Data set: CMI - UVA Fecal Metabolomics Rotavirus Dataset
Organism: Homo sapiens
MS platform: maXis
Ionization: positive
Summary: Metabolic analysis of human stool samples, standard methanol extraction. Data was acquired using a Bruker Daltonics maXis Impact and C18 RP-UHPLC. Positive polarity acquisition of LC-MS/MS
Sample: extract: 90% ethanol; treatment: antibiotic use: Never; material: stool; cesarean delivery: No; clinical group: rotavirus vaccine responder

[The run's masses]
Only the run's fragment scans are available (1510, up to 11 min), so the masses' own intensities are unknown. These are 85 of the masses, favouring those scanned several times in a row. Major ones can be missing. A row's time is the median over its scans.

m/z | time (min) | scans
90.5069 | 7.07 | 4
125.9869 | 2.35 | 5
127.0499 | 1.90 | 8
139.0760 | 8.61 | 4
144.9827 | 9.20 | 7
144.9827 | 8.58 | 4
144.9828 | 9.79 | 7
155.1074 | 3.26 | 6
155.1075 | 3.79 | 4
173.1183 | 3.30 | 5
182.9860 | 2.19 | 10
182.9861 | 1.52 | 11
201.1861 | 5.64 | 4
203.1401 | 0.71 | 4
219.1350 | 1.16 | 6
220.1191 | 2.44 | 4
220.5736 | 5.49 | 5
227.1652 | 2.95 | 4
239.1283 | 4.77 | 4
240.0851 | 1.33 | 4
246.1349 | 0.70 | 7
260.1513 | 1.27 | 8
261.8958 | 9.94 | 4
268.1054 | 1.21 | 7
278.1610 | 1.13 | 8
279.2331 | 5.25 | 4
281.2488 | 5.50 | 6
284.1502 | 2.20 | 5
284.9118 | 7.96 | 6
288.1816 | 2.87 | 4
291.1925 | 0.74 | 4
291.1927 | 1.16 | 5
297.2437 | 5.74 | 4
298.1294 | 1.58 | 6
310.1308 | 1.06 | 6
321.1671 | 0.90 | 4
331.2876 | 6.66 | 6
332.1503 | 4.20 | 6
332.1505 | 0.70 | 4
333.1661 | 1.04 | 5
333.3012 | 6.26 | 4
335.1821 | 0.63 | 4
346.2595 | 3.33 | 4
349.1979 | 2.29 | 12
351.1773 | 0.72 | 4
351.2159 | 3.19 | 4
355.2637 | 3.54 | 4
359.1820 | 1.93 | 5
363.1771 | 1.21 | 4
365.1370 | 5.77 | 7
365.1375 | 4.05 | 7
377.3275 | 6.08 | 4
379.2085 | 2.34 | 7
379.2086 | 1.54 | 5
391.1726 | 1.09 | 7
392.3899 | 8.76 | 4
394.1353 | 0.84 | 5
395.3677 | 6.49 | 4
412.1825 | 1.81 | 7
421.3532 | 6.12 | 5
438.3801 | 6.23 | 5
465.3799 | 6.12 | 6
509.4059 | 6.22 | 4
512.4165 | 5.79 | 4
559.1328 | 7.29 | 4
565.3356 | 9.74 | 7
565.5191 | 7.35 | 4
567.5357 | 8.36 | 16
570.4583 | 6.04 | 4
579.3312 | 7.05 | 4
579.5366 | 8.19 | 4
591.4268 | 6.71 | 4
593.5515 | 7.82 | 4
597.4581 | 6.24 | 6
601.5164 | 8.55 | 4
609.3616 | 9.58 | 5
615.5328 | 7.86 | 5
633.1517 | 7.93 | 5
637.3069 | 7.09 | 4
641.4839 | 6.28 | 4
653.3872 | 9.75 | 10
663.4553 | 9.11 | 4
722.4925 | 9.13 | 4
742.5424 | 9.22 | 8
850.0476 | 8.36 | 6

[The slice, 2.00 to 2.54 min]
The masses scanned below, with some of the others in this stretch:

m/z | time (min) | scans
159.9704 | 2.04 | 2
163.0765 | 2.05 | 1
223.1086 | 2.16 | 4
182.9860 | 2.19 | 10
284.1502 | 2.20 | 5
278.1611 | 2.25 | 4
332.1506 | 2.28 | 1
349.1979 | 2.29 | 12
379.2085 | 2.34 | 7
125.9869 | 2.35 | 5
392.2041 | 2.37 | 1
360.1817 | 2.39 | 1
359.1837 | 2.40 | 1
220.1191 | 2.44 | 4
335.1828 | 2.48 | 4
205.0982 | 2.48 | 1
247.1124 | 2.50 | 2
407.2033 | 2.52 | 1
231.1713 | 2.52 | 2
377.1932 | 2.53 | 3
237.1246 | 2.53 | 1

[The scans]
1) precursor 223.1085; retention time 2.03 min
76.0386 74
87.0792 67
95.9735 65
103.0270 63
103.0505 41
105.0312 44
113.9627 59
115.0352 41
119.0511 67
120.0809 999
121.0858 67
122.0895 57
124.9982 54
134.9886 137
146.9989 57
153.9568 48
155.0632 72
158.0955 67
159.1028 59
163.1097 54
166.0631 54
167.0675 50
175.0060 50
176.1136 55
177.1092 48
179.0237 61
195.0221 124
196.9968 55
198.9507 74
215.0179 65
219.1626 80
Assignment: C11H15N2O3+; most likely C11H14N2O3 as [M+H]+. No structure assigned. (p = 0.89).
Peak assignments: 124.9982 C4HN2O3+ loss of C7H14; 120.0809 C8H10N+ loss of C3H5NO3; 103.0505 C3H7N2O2+ loss of C8H8O; 76.0386 C2H6NO2+ loss of C9H9NO

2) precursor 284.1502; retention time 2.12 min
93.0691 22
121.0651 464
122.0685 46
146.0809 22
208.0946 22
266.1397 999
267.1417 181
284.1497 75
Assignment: C14H22NO5+; most likely C14H21NO5 as [M+H]+. No structure assigned. (p = 0.91).
Peak assignments: 284.1497 C14H22NO5+ (precursor); 266.1397 C14H20NO4+ loss of H2O; 121.0651 C8H9O+ loss of C6H13NO4

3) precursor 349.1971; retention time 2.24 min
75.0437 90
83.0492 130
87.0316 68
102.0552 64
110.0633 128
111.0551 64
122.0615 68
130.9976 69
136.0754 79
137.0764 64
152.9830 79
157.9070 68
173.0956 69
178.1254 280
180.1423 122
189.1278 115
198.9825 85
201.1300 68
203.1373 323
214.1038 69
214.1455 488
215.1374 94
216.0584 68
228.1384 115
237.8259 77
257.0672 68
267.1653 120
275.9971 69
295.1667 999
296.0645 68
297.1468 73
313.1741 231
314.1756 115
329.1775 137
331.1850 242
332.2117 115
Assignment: C15H29N2O7+; most likely C15H28N2O7 as [M+H]+. No structure assigned. A better scan would help confirm this. (p = 0.80).
Peak assignments: 331.1850 C15H27N2O6+ loss of H2O; 313.1741 C15H25N2O5+ loss of 2 H2O; 297.1468 C14H21N2O5+; 295.1667 C15H23N2O4+ loss of 3 H2O; 214.1455 C11H20NO3+ loss of C4H9NO4; 189.1278 C13H17O+; 173.0956 C12H13O+; 136.0754 C8H10NO+; 130.9976 C4H3O5+; 122.0615 C7H8NO+; 111.0551 C5H7N2O+; 102.0552 C4H8NO2+; 83.0492 C5H7O+; 75.0437 C3H7O2+

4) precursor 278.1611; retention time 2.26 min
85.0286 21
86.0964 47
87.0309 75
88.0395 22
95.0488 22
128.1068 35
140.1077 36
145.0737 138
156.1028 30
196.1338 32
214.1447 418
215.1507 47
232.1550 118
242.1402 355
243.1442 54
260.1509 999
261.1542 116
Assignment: C12H24NO6+; most likely C12H23NO6 as [M+H]+. No structure assigned. (p = 0.99).
Peak assignments: 260.1509 C12H22NO5+ loss of H2O; 242.1402 C12H20NO4+ loss of 2 H2O; 232.1550 C11H22NO4+ loss of CH2O2; 214.1447 C11H20NO3+ loss of CH2O2 + H2O; 86.0964 C5H12N+ loss of C7H12O6

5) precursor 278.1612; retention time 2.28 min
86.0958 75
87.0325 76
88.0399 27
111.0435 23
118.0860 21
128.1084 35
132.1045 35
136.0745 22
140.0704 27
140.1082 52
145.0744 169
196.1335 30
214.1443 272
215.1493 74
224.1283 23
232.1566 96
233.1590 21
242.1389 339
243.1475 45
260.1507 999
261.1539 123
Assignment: C12H24NO6+; most likely C12H23NO6 as [M+H]+. No structure assigned. (p = 0.98).
Peak assignments: 260.1507 C12H22NO5+ loss of H2O; 242.1389 C12H20NO4+ loss of 2 H2O; 232.1566 C11H22NO4+ loss of CH2O2; 214.1443 C11H20NO3+ loss of CH2O2 + H2O; 140.1082 C8H14NO+ loss of C4H10O5; 86.0958 C5H12N+ loss of C7H12O6

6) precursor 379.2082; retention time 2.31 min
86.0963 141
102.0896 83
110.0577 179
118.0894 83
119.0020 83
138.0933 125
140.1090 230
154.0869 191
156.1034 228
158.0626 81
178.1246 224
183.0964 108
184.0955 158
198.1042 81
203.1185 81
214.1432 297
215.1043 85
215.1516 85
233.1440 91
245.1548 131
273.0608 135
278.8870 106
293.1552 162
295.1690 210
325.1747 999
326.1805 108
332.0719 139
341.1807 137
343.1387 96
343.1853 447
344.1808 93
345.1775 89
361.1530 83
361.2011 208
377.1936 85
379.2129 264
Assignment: Mass differences fit 2 H2O to 343.1853, 3 H2O to 325.1747. Small ions: 156.1034 C8H14NO2+, 86.0963 C5H12N+. No confident formula. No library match.

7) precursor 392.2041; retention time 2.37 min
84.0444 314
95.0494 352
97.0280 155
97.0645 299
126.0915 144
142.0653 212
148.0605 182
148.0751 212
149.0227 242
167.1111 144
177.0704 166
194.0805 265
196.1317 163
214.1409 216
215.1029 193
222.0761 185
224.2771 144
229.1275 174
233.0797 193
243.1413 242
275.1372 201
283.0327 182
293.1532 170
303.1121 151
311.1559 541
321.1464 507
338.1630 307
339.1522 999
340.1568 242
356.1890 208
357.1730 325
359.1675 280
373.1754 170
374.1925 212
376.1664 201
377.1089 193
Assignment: Mass differences fit H2O to 374.1925. Small ions: 142.0653 C10H8N+, 84.0444 C4H6NO+. Possible markers: 84.0444 (glutamate or glutamine fragment). No confident formula. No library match.

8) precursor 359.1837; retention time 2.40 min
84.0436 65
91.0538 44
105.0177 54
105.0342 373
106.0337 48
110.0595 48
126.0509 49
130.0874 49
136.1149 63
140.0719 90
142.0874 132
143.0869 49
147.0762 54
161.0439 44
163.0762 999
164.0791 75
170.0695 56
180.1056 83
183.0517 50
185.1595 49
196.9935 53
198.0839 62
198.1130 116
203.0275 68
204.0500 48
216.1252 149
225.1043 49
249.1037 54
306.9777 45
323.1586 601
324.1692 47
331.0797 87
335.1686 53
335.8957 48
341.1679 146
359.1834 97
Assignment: Small ions: 147.0762 C5H11N2O3+, 142.0874 C7H12NO2+, 140.0719 C7H10NO2+, 105.0177 C3H5O4+. Candidate ion formulas, none certain: C16H27N2O7+, score 0.08. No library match.

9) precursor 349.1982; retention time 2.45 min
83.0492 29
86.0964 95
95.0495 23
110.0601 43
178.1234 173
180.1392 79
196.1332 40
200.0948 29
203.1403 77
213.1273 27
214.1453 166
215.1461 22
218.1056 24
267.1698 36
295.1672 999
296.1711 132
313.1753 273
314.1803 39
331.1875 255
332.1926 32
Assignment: C15H29N2O7+; most likely C15H28N2O7 as [M+H]+. No structure assigned. (p = 0.85).
Peak assignments: 331.1875 C15H27N2O6+ loss of H2O; 313.1753 C15H25N2O5+ loss of 2 H2O; 295.1672 C15H23N2O4+ loss of 3 H2O; 214.1453 C11H20NO3+ loss of C4H9NO4; 203.1403 C9H19N2O3+ loss of C6H10O4; 196.1332 C11H18NO2+ loss of C4H11NO5; 180.1392 C11H18NO+ loss of C4H11NO6; 178.1234 C11H16NO+; 110.0601 C6H8NO+; 86.0964 C5H12N+

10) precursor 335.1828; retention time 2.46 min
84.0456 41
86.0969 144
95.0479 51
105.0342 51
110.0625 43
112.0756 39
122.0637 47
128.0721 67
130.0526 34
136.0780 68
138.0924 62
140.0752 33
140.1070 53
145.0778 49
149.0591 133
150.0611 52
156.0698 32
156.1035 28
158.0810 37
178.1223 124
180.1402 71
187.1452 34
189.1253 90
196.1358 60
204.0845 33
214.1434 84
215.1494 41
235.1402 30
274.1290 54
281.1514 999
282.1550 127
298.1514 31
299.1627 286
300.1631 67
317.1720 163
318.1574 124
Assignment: Tentative composition C14H27N2O7+. (p = 0.51).
Peak assignments: 318.1574 C14H24NO7+ loss of NH3; 317.1720 C14H25N2O6+ loss of H2O; 299.1627 C14H23N2O5+ loss of 2 H2O; 281.1514 C14H21N2O4+ loss of 3 H2O; 274.1290 C12H20NO6+ loss of C2H7NO; 214.1434 C11H20NO3+ loss of C3H7NO4; 178.1223 C11H16NO+; 149.0591 C9H9O2+; 140.1070 C8H14NO+ loss of C6H13NO6; 138.0924 C8H12NO+ loss of C6H15NO6; 128.0721 C6H10NO2+; 105.0342 C7H5O+; 86.0969 C5H12N+; 84.0456 C4H6NO+

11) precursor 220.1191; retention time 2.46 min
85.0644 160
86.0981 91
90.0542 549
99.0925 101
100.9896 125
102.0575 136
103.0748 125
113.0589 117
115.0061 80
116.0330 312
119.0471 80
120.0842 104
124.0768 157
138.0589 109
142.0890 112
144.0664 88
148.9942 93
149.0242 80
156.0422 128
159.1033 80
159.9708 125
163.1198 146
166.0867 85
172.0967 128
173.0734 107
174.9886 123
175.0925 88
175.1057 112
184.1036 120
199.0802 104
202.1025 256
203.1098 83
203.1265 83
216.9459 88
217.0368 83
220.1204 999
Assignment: Mass differences fit 3 H2O to 166.0867. Small ions: 144.0664 C6H10NO3+, 99.0925 C5H11N2+, 90.0542 C3H8NO2+. No confident formula. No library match.

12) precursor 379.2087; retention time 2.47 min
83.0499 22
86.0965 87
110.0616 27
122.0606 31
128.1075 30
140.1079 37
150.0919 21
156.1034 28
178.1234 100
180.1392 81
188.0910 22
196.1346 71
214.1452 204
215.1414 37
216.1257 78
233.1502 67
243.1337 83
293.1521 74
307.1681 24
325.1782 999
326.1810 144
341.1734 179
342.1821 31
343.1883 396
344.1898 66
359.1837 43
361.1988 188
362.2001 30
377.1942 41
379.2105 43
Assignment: Mass differences fit H2O to 361.1988, 2 H2O to 343.1883, 3 H2O to 325.1782. Candidate ion formulas, none certain: C16H31N2O8+, score 0.78. The first would be C16H30N2O8 as [M+H]+. If C16H31N2O8+: peaks explained: 361.1988 C16H29N2O7+, 343.1883 C16H27N2O6+, 325.1782 C16H25N2O5+, 293.1521 C15H21N2O4+, 243.1337 C11H19N2O4+, 233.1502 C10H21N2O4+, 214.1452 C11H20NO3+, 196.1346 C11H18NO2+, 180.1392 C11H18NO+, 178.1234 C11H16NO+, 86.0965 C5H12N+. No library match.

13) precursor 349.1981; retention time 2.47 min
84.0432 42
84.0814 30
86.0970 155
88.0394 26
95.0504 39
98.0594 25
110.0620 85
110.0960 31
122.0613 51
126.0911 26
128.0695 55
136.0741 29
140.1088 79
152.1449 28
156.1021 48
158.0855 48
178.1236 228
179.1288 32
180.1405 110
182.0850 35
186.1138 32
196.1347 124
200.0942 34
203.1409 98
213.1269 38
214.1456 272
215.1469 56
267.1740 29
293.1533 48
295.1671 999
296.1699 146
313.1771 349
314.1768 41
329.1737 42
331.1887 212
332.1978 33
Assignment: C15H29N2O7+; most likely C15H28N2O7 as [M+H]+. No structure assigned. (p = 0.83).
Peak assignments: 331.1887 C15H27N2O6+ loss of H2O; 313.1771 C15H25N2O5+ loss of 2 H2O; 295.1671 C15H23N2O4+ loss of 3 H2O; 214.1456 C11H20NO3+ loss of C4H9NO4; 203.1409 C9H19N2O3+ loss of C6H10O4; 196.1347 C11H18NO2+ loss of C4H11NO5; 178.1236 C11H16NO+; 156.1021 C8H14NO2+ loss of C7H15NO5; 122.0613 C7H8NO+; 86.0970 C5H12N+

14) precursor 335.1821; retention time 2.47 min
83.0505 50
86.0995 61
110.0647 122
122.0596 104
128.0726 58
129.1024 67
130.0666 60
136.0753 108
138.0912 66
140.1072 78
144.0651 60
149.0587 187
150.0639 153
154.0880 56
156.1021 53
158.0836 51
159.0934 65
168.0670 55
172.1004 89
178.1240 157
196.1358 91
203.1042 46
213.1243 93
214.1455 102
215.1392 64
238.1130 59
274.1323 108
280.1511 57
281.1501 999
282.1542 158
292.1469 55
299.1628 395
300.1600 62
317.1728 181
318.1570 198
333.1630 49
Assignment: Tentative composition C14H27N2O7+. A better scan would help confirm this. (p = 0.68).
Peak assignments: 318.1570 C14H24NO7+ loss of NH3; 317.1728 C14H25N2O6+ loss of H2O; 299.1628 C14H23N2O5+ loss of 2 H2O; 281.1501 C14H21N2O4+ loss of 3 H2O; 215.1392 C10H19N2O3+ loss of C4H8O4; 214.1455 C11H20NO3+ loss of C3H7NO4; 213.1243 C10H17N2O3+ loss of C4H10O4; 203.1042 C8H15N2O4+ loss of C6H12O3; 178.1240 C11H16NO+; 168.0670 C8H10NO3+; 156.1021 C8H14NO2+ loss of C6H13NO5; 144.0651 C6H10NO3+ loss of C8H17NO4; 140.1072 C8H14NO+ loss of C6H13NO6; 138.0912 C8H12NO+ loss of C6H15NO6; 136.0753 C8H10NO+; 130.0666 C9H8N+; 129.1024 C6H13N2O+; 122.0596 C7H8NO+; 83.0505 C5H7O+

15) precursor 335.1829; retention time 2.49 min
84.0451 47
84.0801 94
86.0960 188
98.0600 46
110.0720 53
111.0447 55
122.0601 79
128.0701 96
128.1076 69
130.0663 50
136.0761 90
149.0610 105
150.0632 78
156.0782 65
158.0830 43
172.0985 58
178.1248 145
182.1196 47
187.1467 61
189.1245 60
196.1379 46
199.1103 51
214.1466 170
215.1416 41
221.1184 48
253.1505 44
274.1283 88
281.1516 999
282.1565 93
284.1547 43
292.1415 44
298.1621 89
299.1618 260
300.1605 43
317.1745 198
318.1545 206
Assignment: Tentative composition C14H27N2O7+. A better scan would help confirm this. (p = 0.70).
Peak assignments: 318.1545 C14H24NO7+ loss of NH3; 299.1618 C14H23N2O5+ loss of 2 H2O; 292.1415 C12H22NO7+ loss of C2H5N; 281.1516 C14H21N2O4+ loss of 3 H2O; 274.1283 C12H20NO6+ loss of C2H7NO; 221.1184 C13H17O3+; 189.1245 C8H17N2O3+ loss of C6H10O4; 172.0985 C8H14NO3+ loss of C6H13NO4; 149.0610 C9H9O2+; 136.0761 C8H10NO+; 130.0663 C9H8N+; 128.1076 C7H14NO+; 128.0701 C6H10NO2+; 122.0601 C7H8NO+; 111.0447 C6H7O2+; 98.0600 C5H8NO+; 86.0960 C5H12N+; 84.0801 C5H10N+; 84.0451 C4H6NO+

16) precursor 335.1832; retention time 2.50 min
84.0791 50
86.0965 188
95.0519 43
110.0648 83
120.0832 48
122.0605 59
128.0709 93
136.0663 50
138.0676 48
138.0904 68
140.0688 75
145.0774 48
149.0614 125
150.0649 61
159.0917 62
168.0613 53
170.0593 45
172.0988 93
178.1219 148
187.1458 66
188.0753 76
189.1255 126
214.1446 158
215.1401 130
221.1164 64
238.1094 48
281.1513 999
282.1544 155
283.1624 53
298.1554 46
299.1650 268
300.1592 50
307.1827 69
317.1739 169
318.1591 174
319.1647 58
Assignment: Tentative composition C14H27N2O7+. A better scan would help confirm this. (p = 0.70).
Peak assignments: 317.1739 C14H25N2O6+ loss of H2O; 281.1513 C14H21N2O4+ loss of 3 H2O; 238.1094 C12H16NO4+; 221.1164 C13H17O3+; 215.1401 C10H19N2O3+ loss of C4H8O4; 214.1446 C11H20NO3+ loss of C3H7NO4; 187.1458 C9H19N2O2+ loss of C5H8O5; 178.1219 C11H16NO+; 170.0593 C11H8NO+; 159.0917 C10H11N2+; 145.0774 C9H9N2+; 138.0904 C8H12NO+ loss of C6H15NO6; 128.0709 C6H10NO2+; 122.0605 C7H8NO+; 86.0965 C5H12N+

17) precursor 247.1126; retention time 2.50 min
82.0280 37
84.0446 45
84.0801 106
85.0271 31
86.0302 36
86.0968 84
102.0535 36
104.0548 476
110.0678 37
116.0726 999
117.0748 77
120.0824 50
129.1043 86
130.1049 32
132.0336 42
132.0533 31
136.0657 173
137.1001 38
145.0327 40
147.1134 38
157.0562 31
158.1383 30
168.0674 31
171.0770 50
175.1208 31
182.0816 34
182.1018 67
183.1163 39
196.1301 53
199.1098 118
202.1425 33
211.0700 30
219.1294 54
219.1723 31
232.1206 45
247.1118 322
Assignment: Tentative composition C10H19N2O3S+. Some main peaks are unassigned, so the spectrum may be mixed.

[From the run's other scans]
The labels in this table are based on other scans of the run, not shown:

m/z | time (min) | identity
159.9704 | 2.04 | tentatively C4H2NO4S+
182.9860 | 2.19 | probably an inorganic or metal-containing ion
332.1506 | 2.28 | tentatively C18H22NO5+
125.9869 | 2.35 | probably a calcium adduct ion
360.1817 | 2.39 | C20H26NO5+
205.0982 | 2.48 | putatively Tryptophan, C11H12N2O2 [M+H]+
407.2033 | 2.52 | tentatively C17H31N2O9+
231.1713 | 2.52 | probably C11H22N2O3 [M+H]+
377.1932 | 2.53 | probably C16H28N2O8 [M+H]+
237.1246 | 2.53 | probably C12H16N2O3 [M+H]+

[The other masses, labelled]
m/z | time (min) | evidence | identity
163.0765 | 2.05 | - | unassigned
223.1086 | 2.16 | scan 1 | probably C11H14N2O3 [M+H]+
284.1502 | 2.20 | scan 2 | probably C14H21NO5 [M+H]+
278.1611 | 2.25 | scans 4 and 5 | probably C12H23NO6 [M+H]+
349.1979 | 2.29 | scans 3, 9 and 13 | probably C15H28N2O7 [M+H]+
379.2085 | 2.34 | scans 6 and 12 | unassigned
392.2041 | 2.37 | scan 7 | unassigned
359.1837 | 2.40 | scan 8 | unassigned
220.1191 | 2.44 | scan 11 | unassigned
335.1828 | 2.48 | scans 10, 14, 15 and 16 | tentatively C14H27N2O7+
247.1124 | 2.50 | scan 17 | tentatively C10H19N2O3S+ (the spectrum may be mixed)